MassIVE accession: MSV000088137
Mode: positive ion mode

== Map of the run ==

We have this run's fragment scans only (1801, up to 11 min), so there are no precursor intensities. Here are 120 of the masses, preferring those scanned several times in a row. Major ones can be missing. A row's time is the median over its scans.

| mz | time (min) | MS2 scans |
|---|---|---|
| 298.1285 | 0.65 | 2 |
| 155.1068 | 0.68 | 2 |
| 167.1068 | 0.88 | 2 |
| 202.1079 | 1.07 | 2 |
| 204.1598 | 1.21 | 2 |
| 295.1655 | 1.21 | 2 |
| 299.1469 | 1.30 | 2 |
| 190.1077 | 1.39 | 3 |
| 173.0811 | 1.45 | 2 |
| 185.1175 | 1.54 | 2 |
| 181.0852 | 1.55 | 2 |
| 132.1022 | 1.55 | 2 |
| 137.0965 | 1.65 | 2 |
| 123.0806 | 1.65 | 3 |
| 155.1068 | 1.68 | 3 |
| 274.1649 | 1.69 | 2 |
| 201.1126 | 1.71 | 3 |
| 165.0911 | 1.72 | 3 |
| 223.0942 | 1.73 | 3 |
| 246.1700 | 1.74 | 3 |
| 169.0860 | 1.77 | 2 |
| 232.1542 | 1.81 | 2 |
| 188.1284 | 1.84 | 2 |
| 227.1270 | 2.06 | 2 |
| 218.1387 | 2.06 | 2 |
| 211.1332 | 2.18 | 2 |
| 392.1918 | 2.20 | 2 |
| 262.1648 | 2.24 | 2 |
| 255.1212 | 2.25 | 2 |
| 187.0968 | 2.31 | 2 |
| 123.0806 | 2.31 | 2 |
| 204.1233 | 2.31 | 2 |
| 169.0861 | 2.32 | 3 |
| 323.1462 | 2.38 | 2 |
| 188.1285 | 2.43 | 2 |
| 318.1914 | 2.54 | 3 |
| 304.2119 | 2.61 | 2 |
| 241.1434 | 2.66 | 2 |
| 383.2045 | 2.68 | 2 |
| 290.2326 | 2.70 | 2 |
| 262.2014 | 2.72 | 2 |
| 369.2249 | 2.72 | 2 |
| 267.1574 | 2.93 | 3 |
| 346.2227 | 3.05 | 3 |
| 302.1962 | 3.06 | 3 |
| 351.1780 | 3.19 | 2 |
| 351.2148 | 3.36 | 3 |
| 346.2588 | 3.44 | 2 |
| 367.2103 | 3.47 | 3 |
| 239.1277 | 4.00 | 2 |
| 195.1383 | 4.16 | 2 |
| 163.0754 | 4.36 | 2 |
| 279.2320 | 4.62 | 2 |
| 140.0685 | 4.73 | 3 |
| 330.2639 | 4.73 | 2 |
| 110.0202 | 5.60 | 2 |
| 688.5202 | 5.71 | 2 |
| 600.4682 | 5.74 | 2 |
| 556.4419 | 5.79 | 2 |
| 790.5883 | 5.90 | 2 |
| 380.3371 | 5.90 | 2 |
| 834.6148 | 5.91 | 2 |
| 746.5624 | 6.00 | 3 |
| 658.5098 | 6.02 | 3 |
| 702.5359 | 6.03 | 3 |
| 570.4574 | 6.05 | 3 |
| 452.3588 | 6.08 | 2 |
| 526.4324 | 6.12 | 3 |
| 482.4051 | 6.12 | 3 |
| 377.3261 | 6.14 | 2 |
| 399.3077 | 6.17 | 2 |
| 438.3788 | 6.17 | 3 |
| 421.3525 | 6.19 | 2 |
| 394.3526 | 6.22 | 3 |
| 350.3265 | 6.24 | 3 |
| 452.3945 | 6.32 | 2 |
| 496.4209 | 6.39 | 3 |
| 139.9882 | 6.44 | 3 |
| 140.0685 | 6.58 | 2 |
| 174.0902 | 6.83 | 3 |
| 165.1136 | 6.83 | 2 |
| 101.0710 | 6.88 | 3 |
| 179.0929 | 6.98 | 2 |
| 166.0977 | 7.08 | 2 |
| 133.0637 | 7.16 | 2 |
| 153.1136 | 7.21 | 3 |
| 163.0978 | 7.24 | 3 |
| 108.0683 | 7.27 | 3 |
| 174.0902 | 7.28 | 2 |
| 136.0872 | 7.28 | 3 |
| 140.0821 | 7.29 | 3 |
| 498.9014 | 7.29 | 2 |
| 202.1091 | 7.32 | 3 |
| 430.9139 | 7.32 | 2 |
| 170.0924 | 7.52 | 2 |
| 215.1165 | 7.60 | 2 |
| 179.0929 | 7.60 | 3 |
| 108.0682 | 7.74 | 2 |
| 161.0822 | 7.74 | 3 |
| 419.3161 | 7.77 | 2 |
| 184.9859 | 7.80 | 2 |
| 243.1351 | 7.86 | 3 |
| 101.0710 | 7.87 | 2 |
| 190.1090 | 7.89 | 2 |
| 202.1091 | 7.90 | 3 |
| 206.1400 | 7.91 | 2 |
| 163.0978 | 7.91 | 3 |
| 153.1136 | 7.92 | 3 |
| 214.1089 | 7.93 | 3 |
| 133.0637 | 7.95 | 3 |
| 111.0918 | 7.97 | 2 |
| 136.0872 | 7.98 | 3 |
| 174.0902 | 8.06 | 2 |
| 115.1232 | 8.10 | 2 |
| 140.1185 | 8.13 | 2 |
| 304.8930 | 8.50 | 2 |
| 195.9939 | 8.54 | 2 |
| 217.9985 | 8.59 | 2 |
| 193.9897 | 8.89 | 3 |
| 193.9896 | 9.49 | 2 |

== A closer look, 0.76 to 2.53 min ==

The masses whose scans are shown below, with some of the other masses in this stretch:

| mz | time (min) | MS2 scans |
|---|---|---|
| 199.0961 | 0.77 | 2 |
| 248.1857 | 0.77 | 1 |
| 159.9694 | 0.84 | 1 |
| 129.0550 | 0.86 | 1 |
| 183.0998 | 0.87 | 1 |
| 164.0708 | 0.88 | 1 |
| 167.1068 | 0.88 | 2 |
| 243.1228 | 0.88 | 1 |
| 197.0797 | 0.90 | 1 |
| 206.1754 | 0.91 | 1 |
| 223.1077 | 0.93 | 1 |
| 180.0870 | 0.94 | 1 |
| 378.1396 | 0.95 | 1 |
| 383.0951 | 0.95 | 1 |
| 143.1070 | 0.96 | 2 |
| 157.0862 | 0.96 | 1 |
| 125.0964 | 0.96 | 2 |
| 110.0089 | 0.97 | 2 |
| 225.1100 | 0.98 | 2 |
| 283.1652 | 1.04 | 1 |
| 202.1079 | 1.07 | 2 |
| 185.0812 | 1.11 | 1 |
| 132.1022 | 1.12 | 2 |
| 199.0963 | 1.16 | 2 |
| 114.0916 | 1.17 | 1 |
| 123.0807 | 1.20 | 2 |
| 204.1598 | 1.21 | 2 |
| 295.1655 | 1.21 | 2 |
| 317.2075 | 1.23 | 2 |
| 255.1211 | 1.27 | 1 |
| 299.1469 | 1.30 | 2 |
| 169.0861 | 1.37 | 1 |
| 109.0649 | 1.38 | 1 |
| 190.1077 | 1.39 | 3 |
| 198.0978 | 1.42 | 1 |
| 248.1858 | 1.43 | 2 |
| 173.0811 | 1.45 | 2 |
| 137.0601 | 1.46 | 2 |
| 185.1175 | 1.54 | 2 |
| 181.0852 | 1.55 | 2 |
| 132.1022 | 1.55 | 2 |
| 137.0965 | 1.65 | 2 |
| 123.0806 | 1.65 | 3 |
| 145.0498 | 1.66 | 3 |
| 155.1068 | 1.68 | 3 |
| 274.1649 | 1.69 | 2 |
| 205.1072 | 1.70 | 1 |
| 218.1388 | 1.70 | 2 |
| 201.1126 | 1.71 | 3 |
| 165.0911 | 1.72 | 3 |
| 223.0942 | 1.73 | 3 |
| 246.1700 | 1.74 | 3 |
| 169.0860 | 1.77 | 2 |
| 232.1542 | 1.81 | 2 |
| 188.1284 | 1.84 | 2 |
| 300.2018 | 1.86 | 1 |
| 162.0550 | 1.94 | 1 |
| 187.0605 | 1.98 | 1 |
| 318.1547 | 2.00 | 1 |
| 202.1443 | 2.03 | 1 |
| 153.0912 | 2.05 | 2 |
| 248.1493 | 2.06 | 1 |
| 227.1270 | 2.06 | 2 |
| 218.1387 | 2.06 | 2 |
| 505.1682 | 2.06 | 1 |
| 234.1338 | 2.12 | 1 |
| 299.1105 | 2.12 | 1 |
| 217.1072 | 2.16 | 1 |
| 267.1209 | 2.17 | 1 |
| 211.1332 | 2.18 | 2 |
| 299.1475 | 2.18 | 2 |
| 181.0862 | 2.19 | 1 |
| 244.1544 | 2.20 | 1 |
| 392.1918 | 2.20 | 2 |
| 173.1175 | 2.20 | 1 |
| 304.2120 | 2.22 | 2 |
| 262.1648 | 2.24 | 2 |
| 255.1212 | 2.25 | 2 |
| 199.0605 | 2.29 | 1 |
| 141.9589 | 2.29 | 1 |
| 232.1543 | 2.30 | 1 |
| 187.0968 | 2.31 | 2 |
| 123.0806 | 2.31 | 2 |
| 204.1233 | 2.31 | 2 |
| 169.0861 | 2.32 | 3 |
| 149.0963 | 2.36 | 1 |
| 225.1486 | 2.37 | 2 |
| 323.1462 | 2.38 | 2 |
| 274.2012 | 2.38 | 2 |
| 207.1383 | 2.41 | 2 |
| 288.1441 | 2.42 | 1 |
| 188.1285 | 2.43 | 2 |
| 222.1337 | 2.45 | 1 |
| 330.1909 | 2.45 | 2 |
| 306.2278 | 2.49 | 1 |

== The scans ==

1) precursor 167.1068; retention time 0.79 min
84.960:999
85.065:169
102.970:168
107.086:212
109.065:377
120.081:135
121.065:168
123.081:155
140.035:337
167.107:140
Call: Neutral losses: C2H6O to 121.065, C2H4O2 to 107.086. By mass alone: 123.081 C8H11O+, 121.065 C8H9O+, 120.081 C8H10N+, 109.065 C7H9O+, 107.086 C8H11+, 85.065 C5H9O+. Formula: undetermined. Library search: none.

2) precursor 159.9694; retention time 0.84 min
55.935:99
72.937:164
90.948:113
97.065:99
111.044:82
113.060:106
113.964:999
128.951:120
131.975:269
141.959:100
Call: Reads as inorganic or metal-containing ion.

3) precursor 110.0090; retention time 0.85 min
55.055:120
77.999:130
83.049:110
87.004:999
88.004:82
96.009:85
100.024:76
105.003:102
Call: Probably not a sample metabolite as such: magnesium adduct ion, MgC3H4NO2+.

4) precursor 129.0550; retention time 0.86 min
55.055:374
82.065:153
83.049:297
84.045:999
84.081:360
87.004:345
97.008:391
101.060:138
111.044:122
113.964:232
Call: Neutral losses: H2O to 111.044, CO to 101.060, CH2O2 to 83.049, C2H2O3 to 55.055. By mass alone: 111.044 C6H7O2+, 101.060 C5H9O2+, 84.045 C4H6NO+, 83.049 C5H7O+, 55.055 C4H7+. Possible markers: 84.045 (glutamate or glutamine fragment). Formula: undetermined. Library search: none.

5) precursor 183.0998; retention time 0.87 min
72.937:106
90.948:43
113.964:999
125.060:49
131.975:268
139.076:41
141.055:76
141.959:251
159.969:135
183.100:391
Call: Reads as inorganic or metal-containing ion.

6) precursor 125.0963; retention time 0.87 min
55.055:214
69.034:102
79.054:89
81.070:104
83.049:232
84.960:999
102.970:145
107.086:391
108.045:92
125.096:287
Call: Likely formula C8H12O ([M+H]+, ion C8H13O+).

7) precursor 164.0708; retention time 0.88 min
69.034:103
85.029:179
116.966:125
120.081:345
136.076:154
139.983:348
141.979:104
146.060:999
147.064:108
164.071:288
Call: Likely formula C9H9NO2 ([M+H]+, ion C9H10NO2+).
Annotated peaks: 164.071: precursor | 146.060: C9H8NO+ loss of H2O | 136.076: C8H10NO+ loss of CO | 120.081: C8H10N+ loss of CO2 | 85.029: C4H5O2+ loss of C5H5N | 69.034: C4H5O+ loss of C5H5NO

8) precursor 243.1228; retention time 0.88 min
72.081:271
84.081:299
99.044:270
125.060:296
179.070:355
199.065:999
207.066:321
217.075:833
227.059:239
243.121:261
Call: By mass alone: 125.060 C7H9O2+, 99.044 C5H7O2+, 84.081 C5H10N+, 72.081 C4H10N+. Possible markers: 84.081 (lysine or pipecolate immonium). Formula: undetermined. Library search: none.

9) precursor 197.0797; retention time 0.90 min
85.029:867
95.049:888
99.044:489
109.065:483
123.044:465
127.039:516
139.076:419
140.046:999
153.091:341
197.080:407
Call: Neutral losses: CO2 to 153.091. By mass alone: 153.091 C9H13O2+, 140.046 C5H6N3O2+, 139.076 C8H11O2+, 127.039 C6H7O3+, 123.044 C7H7O2+, 109.065 C7H9O+, 99.044 C5H7O2+, 95.049 C6H7O+, 85.029 C4H5O2+. Formula: undetermined. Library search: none.

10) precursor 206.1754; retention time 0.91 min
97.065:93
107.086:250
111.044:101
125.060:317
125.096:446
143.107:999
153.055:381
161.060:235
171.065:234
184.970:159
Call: Likely formula C10H20O3 ([M+NH4]+, ion C10H24NO3+).
Annotated peaks: 143.107: C8H15O2+ | 125.096: C8H13O+ | 107.086: C8H11+ | 97.065: C6H9O+

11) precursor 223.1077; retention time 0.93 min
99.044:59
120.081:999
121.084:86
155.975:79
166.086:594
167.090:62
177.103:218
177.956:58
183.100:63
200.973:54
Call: [M+H]+ of C11H14N2O3; probably Glycyl-phenylalanine, NCC(=O)NC(Cc1ccccc1)C(=O)O or a near isomer. Likely class: Carboxylic acids and derivatives.
Annotated peaks: 177.103: C10H13N2O+ loss of CH2O2 | 166.086: C9H12NO2+ loss of C2H3NO | 120.081: C8H10N+ loss of C3H5NO3 | 99.044: C5H7O2+ loss of C6H8N2O

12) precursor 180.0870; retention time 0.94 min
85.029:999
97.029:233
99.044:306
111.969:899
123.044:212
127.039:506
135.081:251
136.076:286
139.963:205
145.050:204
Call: Likely formula C6H10O5 ([M+NH4]+, ion C6H14NO5+).

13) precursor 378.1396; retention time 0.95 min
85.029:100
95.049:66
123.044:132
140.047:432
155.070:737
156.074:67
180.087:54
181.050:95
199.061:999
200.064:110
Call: Glucosyringic acid, COc1cc(C(=O)O)cc(OC)c1OC1OC(CO)C(O)C(O)C1O or a close isomer (C15H20O10, [M+NH4]+). Likely class: Tannins.
Annotated peaks: 199.061: C9H11O5+ loss of C6H13NO5 | 181.050: C9H9O4+ loss of C6H15NO6 | 180.087: C6H14NO5+ loss of C9H10O5 | 155.070: C8H11O3+ | 140.047: C7H8O3+• | 123.044: C7H7O2+ | 95.049: C6H7O+ | 85.029: C4H5O2+
Structure candidates for C15H20O10 [M+NH4]+, most likely first: Glucosyringic acid, COc1cc(C(=O)O)cc(OC)c1OC1OC(CO)C(O)C(O)C1O 0.40 | Benzoic acid + 1O, 2MeO, O-Hex, COc1cc(C(=O)OC2OC(CO)C(O)C(O)C2O)cc(OC)c1O 0.12 | something else 0.48

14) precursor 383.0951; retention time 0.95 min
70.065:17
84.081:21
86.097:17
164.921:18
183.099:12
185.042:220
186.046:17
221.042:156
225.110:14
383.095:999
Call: Elutes with scan 13, and together they fit one molecule, C15H20O10, as [M+NH4]+ there and [M+Na]+ here. That would make the ion C15H20NaO10+.
Annotated peaks: 383.095: precursor | 221.042: C9H10NaO5+ loss of C6H10O5 | 185.042: C6H10NaO5+ loss of C9H10O5 | 183.099: C8H16NaO3+ loss of C7H4O7
Structure candidates for C15H20O10 [M+Na]+, most likely first: Benzoic acid + 1O, 2MeO, O-Hex, COc1cc(C(=O)OC2OC(CO)C(O)C(O)C2O)cc(OC)c1O 0.08 | COc1cc(C(=O)OC2OC(CO)C(O)C(O)C2O)cc(O)c1OC 0.05 | Glucosyringic acid, COc1cc(C(=O)O)cc(OC)c1OC1OC(CO)C(O)C(O)C1O 0.04 | something else 0.83

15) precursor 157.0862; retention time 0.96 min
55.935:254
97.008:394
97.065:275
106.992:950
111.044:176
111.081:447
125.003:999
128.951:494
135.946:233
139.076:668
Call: Likely formula C8H12O3 ([M+H]+, ion C8H13O3+). Much of the strong signal is not assigned to this ion.

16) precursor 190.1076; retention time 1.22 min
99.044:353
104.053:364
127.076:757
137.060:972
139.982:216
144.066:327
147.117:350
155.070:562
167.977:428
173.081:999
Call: Ion formula C8H16NO4+; adduct and structure open.
Annotated peaks: 173.081: C8H13O4+ loss of NH3 | 155.070: C8H11O3+ loss of H2O + NH3 | 137.060: C8H9O2+ loss of 2 H2O + NH3 | 127.076: C7H11O2+ loss of CH5NO2 | 99.044: C5H7O2+ loss of C3H9NO2

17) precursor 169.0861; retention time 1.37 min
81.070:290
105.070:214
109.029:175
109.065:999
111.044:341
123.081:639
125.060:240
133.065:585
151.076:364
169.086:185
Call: Ion formula C9H13O3+; adduct and structure open.
Annotated peaks: 169.086: precursor | 151.076: C9H11O2+ loss of H2O | 133.065: C9H9O+ loss of 2 H2O | 125.060: C7H9O2+ loss of C2H4O | 123.081: C8H11O+ loss of CH2O2 | 111.044: C6H7O2+ loss of C3H6O | 109.065: C7H9O+ loss of C2H4O2 | 109.029: C6H5O2+ loss of C3H8O | 105.070: C8H9+ loss of CH2O2 + H2O | 81.070: C6H9+ loss of C3H4O3

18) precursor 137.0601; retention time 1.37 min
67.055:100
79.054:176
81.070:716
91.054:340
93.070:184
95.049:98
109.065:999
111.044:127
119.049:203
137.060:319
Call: Ion formula C8H9O2+; adduct and structure open.
Annotated peaks: 137.060: precursor | 119.049: C8H7O+ loss of H2O | 111.044: C6H7O2+ loss of C2H2 | 109.065: C7H9O+ loss of CO | 95.049: C6H7O+ loss of C2H2O | 93.070: C7H9+ loss of CO2 | 91.054: C7H7+ loss of CH2O2 | 81.070: C6H9+ loss of C2O2 | 79.054: C6H7+ loss of C2H2O2 | 67.055: C5H7+ loss of C3H2O2

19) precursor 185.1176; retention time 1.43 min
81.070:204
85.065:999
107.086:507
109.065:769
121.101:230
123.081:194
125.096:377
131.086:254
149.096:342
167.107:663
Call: Likely formula C10H16O3 ([M+H]+, ion C10H17O3+).
Annotated peaks: 167.107: C10H15O2+ loss of H2O | 149.096: C10H13O+ loss of 2 H2O | 131.086: C10H11+ loss of 3 H2O | 125.096: C8H13O+ loss of C2H4O2 | 123.081: C8H11O+ loss of C2H6O2 | 121.101: C9H13+ loss of CH2O2 + H2O | 109.065: C7H9O+ loss of C3H8O2 | 107.086: C8H11+ loss of C2H6O3 | 85.065: C5H9O+ loss of C5H8O2 | 81.070: C6H9+ loss of C4H8O3
Structure candidates for C10H16O3 [M+H]+, most likely first: 3-isopropenyl-6-oxoheptanoic acid, C=C(C)C(CCC(C)=O)CC(=O)O 0.14 | something else 0.86

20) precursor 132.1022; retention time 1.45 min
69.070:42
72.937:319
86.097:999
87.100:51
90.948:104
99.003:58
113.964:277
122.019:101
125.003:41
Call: Likely formula C6H13NO2 ([M+H]+, ion C6H14NO2+). Likely class: Carboxylic acids and derivatives.
Annotated peaks: 86.097: C5H12N+ loss of CH2O2 | 69.070: C5H9+ loss of CH5NO2
Structure candidates for C6H13NO2 [M+H]+, most likely first: Leucine, CC(C)CC(N)C(=O)O 0.23 | Isoleucine, CCC(C)C(N)C(=O)O 0.12 | Norleucine, CCCCC(N)C(=O)O 0.05 | something else 0.60

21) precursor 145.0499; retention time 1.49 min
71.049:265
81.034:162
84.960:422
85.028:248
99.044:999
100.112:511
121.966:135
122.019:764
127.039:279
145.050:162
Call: Ion formula C6H9O4+; adduct and structure open.
Annotated peaks: 145.050: precursor | 127.039: C6H7O3+ loss of H2O | 99.044: C5H7O2+ loss of CH2O2 | 85.028: C4H5O2+ loss of C2H4O2 | 81.034: C5H5O+ loss of CH2O2 + H2O | 71.049: C4H7O+ loss of C2H2O3

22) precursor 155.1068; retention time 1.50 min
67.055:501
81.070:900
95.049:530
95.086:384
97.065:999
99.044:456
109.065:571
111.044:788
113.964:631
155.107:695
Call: Ion formula C9H15O2+; adduct and structure open. May be an in-source fragment.
Annotated peaks: 155.107: precursor | 111.044: C6H7O2+ loss of C3H8 | 109.065: C7H9O+ loss of C2H6O | 99.044: C5H7O2+ loss of C4H8 | 97.065: C6H9O+ loss of C3H6O | 95.086: C7H11+ loss of C2H4O2 | 95.049: C6H7O+ loss of C3H8O | 81.070: C6H9+ loss of C3H6O2 | 67.055: C5H7+ loss of C4H8O2

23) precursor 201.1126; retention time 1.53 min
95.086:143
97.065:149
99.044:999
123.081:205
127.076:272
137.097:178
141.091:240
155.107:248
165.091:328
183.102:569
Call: Ion formula C10H17O4+; adduct and structure open.
Annotated peaks: 183.102: C10H15O3+ loss of H2O | 165.091: C10H13O2+ loss of 2 H2O | 155.107: C9H15O2+ loss of CH2O2 | 141.091: C8H13O2+ loss of C2H4O2 | 137.097: C9H13O+ loss of CH2O2 + H2O | 127.076: C7H11O2+ loss of C3H6O2 | 123.081: C8H11O+ loss of C2H6O3 | 99.044: C5H7O2+ loss of C5H10O2 | 97.065: C6H9O+ loss of C4H8O3 | 95.086: C7H11+ loss of C3H6O4

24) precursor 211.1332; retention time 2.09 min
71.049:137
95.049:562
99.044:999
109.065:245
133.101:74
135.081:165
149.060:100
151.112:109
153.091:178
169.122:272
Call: Ion formula C12H19O3+; adduct and structure open.
Annotated peaks: 169.122: C10H17O2+ loss of C2H2O | 153.091: C9H13O2+ loss of C3H6O | 151.112: C10H15O+ loss of C2H4O2 | 149.060: C9H9O2+ | 135.081: C9H11O+ loss of C3H8O2 | 133.101: C10H13+ loss of C2H6O3 | 109.065: C7H9O+ loss of C5H10O2 | 99.044: C5H7O2+ loss of C7H12O | 95.049: C6H7O+ loss of C6H12O2 | 71.049: C4H7O+ loss of C8H12O2

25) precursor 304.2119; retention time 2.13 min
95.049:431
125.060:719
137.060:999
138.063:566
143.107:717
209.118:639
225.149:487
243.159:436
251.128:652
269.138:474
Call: Ion formula C15H30NO5+; adduct and structure open. This ion alone may not settle the call.
Annotated peaks: 243.159: C13H23O4+ loss of C2H7NO | 225.149: C13H21O3+ | 209.118: C12H17O3+ | 143.107: C8H15O2+ loss of C7H15NO3 | 137.060: C8H9O2+ | 125.060: C7H9O2+ | 95.049: C6H7O+

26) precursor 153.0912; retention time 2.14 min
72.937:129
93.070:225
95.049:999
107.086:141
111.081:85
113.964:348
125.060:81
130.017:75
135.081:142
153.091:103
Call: Ion formula C9H13O2+; adduct and structure open.
Annotated peaks: 153.091: precursor | 135.081: C9H11O+ loss of H2O | 125.060: C7H9O2+ loss of C2H4 | 111.081: C7H11O+ loss of C2H2O | 107.086: C8H11+ loss of CH2O2 | 95.049: C6H7O+ loss of C3H6O | 93.070: C7H9+ loss of C2H4O2

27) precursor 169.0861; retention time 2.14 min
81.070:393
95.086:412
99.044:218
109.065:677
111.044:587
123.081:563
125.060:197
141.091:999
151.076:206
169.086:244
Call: Ion formula C9H13O3+; adduct and structure open.
Annotated peaks: 169.086: precursor | 151.076: C9H11O2+ loss of H2O | 141.091: C8H13O2+ loss of CO | 125.060: C7H9O2+ loss of C2H4O | 123.081: C8H11O+ loss of CH2O2 | 111.044: C6H7O2+ loss of C3H6O | 109.065: C7H9O+ loss of C2H4O2 | 99.044: C5H7O2+ loss of C4H6O | 95.086: C7H11+ loss of C2H2O3 | 81.070: C6H9+ loss of C3H4O3
Structure candidates, most likely first: 4,7-dioxononanoic acid, CCC(=O)CCC(=O)CCC(=O)O as [M+H-H2O]+ 0.07 | Epoxyoxophorone, CC1(C)CC(=O)C2OC2(C)C1=O as [M+H]+ 0.04 | something else 0.89

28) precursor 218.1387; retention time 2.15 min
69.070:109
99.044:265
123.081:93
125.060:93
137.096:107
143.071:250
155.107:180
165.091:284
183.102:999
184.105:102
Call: Ion formula C10H20NO4+; adduct and structure open.
Annotated peaks: 183.102: C10H15O3+ loss of H2O + NH3 | 165.091: C10H13O2+ loss of 2 H2O + NH3 | 155.107: C9H15O2+ loss of CH5NO2 | 143.071: C7H11O3+ loss of C3H9NO | 137.096: C9H13O+ | 125.060: C7H9O2+ | 123.081: C8H11O+ | 99.044: C5H7O2+ loss of C5H13NO2 | 69.070: C5H9+ loss of C5H11NO4

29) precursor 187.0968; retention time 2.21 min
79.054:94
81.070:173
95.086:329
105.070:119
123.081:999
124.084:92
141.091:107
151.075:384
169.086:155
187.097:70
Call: Ion formula C9H15O4+; adduct and structure open.
Annotated peaks: 187.097: precursor | 169.086: C9H13O3+ loss of H2O | 151.075: C9H11O2+ loss of 2 H2O | 141.091: C8H13O2+ loss of CH2O2 | 123.081: C8H11O+ loss of CH2O2 + H2O | 105.070: C8H9+ | 95.086: C7H11+ loss of C2H4O4 | 81.070: C6H9+ loss of C3H6O4 | 79.054: C6H7+ loss of C3H8O4

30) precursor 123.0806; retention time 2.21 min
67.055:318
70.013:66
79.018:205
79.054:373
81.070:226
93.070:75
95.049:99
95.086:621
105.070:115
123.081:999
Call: Ion formula C8H11O+; adduct and structure open.
Annotated peaks: 123.081: precursor | 105.070: C8H9+ loss of H2O | 95.086: C7H11+ loss of CO | 95.049: C6H7O+ loss of C2H4 | 93.070: C7H9+ loss of CH2O | 81.070: C6H9+ loss of C2H2O | 79.054: C6H7+ loss of C2H4O | 79.018: C5H3O+ loss of C3H8 | 67.055: C5H7+ loss of C3H4O

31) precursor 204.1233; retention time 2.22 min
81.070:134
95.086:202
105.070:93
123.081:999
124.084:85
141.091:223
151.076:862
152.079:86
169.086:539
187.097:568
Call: Ion formula C9H18NO4+; adduct and structure open.
Annotated peaks: 187.097: C9H15O4+ loss of NH3 | 169.086: C9H13O3+ loss of H2O + NH3 | 151.076: C9H11O2+ loss of 2 H2O + NH3 | 141.091: C8H13O2+ loss of CH5NO2 | 123.081: C8H11O+ | 105.070: C8H9+ | 95.086: C7H11+ loss of C2H7NO4 | 81.070: C6H9+ loss of C3H9NO4

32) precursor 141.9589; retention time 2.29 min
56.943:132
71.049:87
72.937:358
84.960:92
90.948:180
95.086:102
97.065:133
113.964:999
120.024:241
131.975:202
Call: Reads as inorganic or metal-containing ion.

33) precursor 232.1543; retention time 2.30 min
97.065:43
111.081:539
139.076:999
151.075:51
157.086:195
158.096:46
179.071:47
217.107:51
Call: Ion formula C11H22NO4+; adduct and structure open.
Annotated peaks: 157.086: C8H13O3+ loss of C3H9NO | 151.075: C9H11O2+ | 139.076: C8H11O2+ | 111.081: C7H11O+ loss of C4H11NO3 | 97.065: C6H9O+ loss of C5H13NO3

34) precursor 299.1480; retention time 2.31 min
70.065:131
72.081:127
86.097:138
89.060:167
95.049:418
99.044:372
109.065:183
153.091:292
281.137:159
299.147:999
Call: Tentative composition C14H20N4NaO2+.
Annotated peaks: 299.147: precursor | 281.137: C14H18N4NaO+ loss of H2O | 153.091: C9H13O2+ loss of C5H7N4Na | 109.065: C7H9O+ loss of C7H11N4NaO | 99.044: C5H7O2+ | 95.049: C6H7O+ | 86.097: C5H12N+ | 72.081: C4H10N+ | 70.065: C4H8N+

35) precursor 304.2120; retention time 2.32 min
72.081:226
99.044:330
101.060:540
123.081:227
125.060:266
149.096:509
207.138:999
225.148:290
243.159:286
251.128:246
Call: Tentative composition C15H30NO5+. A better scan would help confirm this.
Annotated peaks: 243.159: C13H23O4+ loss of C2H7NO | 225.148: C13H21O3+ | 207.138: C13H19O2+ | 149.096: C10H13O+ | 125.060: C7H9O2+ | 123.081: C8H11O+ | 101.060: C5H9O2+ | 99.044: C5H7O2+

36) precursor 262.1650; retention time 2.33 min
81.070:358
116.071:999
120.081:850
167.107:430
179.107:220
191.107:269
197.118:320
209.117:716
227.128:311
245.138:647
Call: Ion formula C12H24NO5+; adduct and structure open.
Annotated peaks: 245.138: C12H21O5+ loss of NH3 | 227.128: C12H19O4+ loss of H2O + NH3 | 209.117: C12H17O3+ loss of 2 H2O + NH3 | 197.118: C11H17O3+ | 191.107: C12H15O2+ | 179.107: C11H15O2+ | 167.107: C10H15O2+ | 81.070: C6H9+ loss of C6H15NO5

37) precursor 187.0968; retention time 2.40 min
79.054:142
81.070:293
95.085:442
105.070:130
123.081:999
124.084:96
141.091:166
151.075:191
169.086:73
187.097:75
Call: Ion formula C9H15O4+; adduct and structure open.
Annotated peaks: 187.097: precursor | 169.086: C9H13O3+ loss of H2O | 151.075: C9H11O2+ loss of 2 H2O | 141.091: C8H13O2+ loss of CH2O2 | 123.081: C8H11O+ loss of CH2O2 + H2O | 105.070: C8H9+ | 95.085: C7H11+ loss of C2H4O4 | 81.070: C6H9+ loss of C3H6O4 | 79.054: C6H7+ loss of C3H8O4

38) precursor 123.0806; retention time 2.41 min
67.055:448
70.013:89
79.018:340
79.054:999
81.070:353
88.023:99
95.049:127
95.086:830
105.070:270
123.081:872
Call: Ion formula C8H11O+; adduct and structure open.
Annotated peaks: 123.081: precursor | 105.070: C8H9+ loss of H2O | 95.086: C7H11+ loss of CO | 95.049: C6H7O+ loss of C2H4 | 81.070: C6H9+ loss of C2H2O | 79.054: C6H7+ loss of C2H4O | 79.018: C5H3O+ loss of C3H8 | 67.055: C5H7+ loss of C3H4O

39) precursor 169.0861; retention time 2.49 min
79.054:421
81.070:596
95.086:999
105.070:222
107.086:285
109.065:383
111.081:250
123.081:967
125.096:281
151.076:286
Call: Ion formula C9H13O3+; adduct and structure open.
Annotated peaks: 151.076: C9H11O2+ loss of H2O | 125.096: C8H13O+ loss of CO2 | 123.081: C8H11O+ loss of CH2O2 | 111.081: C7H11O+ loss of C2H2O2 | 109.065: C7H9O+ loss of C2H4O2 | 107.086: C8H11+ loss of CH2O3 | 105.070: C8H9+ loss of CH2O2 + H2O | 95.086: C7H11+ loss of C2H2O3 | 81.070: C6H9+ loss of C3H4O3 | 79.054: C6H7+ loss of C3H6O3

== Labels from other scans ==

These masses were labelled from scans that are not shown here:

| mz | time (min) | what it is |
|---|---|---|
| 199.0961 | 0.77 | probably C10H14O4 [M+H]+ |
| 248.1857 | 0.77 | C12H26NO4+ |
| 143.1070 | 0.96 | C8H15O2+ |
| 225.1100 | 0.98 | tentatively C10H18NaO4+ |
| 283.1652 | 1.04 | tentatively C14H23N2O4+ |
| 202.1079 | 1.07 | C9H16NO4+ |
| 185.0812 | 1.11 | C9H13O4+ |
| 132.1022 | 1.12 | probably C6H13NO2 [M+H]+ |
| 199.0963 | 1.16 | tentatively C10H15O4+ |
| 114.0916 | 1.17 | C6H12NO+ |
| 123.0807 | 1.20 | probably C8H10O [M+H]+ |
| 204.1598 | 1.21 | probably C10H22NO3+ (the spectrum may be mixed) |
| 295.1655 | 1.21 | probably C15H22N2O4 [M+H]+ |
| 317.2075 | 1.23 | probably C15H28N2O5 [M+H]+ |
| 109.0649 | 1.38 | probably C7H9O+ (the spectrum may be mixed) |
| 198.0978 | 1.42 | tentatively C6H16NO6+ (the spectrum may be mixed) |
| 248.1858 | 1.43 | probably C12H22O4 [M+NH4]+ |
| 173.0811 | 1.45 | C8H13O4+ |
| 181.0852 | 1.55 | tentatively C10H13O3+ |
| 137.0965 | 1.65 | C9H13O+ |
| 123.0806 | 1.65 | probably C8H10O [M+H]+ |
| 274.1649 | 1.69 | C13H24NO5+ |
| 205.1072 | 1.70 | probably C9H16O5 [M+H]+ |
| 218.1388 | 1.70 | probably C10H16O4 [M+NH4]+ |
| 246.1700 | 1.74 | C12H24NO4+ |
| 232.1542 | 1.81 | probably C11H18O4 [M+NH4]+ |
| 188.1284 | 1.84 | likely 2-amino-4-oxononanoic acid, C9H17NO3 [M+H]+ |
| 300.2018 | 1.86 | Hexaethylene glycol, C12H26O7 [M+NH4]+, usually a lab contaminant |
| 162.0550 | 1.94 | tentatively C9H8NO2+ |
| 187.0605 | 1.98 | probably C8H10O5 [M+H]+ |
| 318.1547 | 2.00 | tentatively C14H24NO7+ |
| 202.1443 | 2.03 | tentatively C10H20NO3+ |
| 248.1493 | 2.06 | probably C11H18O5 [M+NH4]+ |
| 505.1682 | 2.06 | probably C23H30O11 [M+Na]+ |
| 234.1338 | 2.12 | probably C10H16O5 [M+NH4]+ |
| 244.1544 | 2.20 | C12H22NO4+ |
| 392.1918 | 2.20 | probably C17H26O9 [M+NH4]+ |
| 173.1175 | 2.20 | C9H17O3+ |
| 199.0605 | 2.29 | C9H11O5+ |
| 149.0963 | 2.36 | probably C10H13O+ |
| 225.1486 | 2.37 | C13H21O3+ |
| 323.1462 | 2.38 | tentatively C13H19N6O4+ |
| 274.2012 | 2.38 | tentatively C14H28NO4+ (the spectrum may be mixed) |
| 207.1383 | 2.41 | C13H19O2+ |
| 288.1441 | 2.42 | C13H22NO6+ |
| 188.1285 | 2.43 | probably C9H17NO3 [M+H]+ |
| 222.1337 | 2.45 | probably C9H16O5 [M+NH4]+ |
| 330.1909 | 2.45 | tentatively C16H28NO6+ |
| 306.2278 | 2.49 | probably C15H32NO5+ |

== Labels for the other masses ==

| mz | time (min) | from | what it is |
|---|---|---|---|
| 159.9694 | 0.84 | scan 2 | probably an inorganic or metal-containing ion |
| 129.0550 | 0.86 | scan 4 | no label |
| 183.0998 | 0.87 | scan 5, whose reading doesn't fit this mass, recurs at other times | no label (perhaps background, or a peak's tail) |
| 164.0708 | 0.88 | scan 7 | probably C9H9NO2 [M+H]+ |
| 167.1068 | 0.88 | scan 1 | no label |
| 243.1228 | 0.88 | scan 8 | no label |
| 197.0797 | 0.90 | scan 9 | no label |
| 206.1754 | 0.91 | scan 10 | probably C10H20O3 [M+NH4]+ |
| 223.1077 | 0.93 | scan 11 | likely Glycyl-phenylalanine or an isomer, C11H14N2O3 [M+H]+ |
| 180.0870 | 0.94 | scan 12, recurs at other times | probably C6H10O5 [M+NH4]+ (perhaps background, or a peak's tail) |
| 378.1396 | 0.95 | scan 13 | Glucosyringic acid or an isomer, C15H20O10 [M+NH4]+ |
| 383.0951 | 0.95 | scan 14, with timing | probably [M+Na]+ of the molecule that gives 378.1396 (Glucosyringic acid or an isomer) |
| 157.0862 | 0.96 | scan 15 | probably C8H12O3 [M+H]+ (the spectrum may be mixed) |
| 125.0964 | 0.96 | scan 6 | probably C8H12O [M+H]+ |
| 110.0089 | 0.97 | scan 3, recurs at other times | probably a magnesium adduct ion (perhaps background, or a peak's tail) |
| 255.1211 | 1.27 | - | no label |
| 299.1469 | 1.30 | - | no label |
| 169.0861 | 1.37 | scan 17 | C9H13O3+ |
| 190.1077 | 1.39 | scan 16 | C8H16NO4+ |
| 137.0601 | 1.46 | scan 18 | C8H9O2+ |
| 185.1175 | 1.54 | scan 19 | probably C10H16O3 [M+H]+ |
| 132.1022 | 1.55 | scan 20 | probably C6H13NO2 [M+H]+ |
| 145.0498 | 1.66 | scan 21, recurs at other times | C6H9O4+ (perhaps background, or a peak's tail) |
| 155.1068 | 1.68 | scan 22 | C9H15O2+ |
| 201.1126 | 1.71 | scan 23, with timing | probably [M+H]+ of the molecule that gives 218.1388 (C10H16O4) |
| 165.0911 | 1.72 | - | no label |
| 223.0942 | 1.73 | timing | probably [M+Na]+ of the molecule that gives 218.1388 (C10H16O4) |
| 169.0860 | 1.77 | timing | probably [M+H-2H2O]+ of the molecule that gives 205.1072 (C9H16O5) |
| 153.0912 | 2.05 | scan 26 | C9H13O2+ |
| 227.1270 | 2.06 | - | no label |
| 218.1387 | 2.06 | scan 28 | C10H20NO4+ |
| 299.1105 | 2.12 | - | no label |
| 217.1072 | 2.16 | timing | probably [M+H]+ of the molecule that gives 234.1338 (C10H16O5) |
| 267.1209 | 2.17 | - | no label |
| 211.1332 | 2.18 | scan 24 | C12H19O3+ |
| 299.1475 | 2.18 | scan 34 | tentatively C14H20N4NaO2+ |
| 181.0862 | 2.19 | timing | probably [M+H-2H2O]+ of the molecule that gives 234.1338 (C10H16O5) |
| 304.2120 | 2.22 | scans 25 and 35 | probably C15H30NO5+ |
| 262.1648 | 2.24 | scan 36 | C12H24NO5+ |
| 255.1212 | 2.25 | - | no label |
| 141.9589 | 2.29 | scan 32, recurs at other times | probably an inorganic or metal-containing ion (perhaps background, or a peak's tail) |
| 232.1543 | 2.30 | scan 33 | C11H22NO4+ |
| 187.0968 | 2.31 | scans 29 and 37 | C9H15O4+ |
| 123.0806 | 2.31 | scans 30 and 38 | C8H11O+ |
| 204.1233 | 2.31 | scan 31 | C9H18NO4+ |
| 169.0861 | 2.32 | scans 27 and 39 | C9H13O3+ |

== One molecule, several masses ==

- At 0.95 min, 2 masses probably come from one molecule, Glucosyringic acid or an isomer (C15H20O10): 378.1396 [M+NH4]+ and 383.0951 [M+Na]+.
- At 1.70 min, 2 masses probably come from one molecule, C9H16O5: 205.1072 [M+H]+ and 169.0860 [M+H-2H2O]+.
- At 1.70 min, 3 masses probably come from one molecule, C10H16O4: 218.1388 [M+NH4]+, 201.1126 [M+H]+ and 223.0942 [M+Na]+.
- At 2.12 min, 3 masses probably come from one molecule, C10H16O5: 234.1338 [M+NH4]+, 217.1072 [M+H]+ and 181.0862 [M+H-2H2O]+.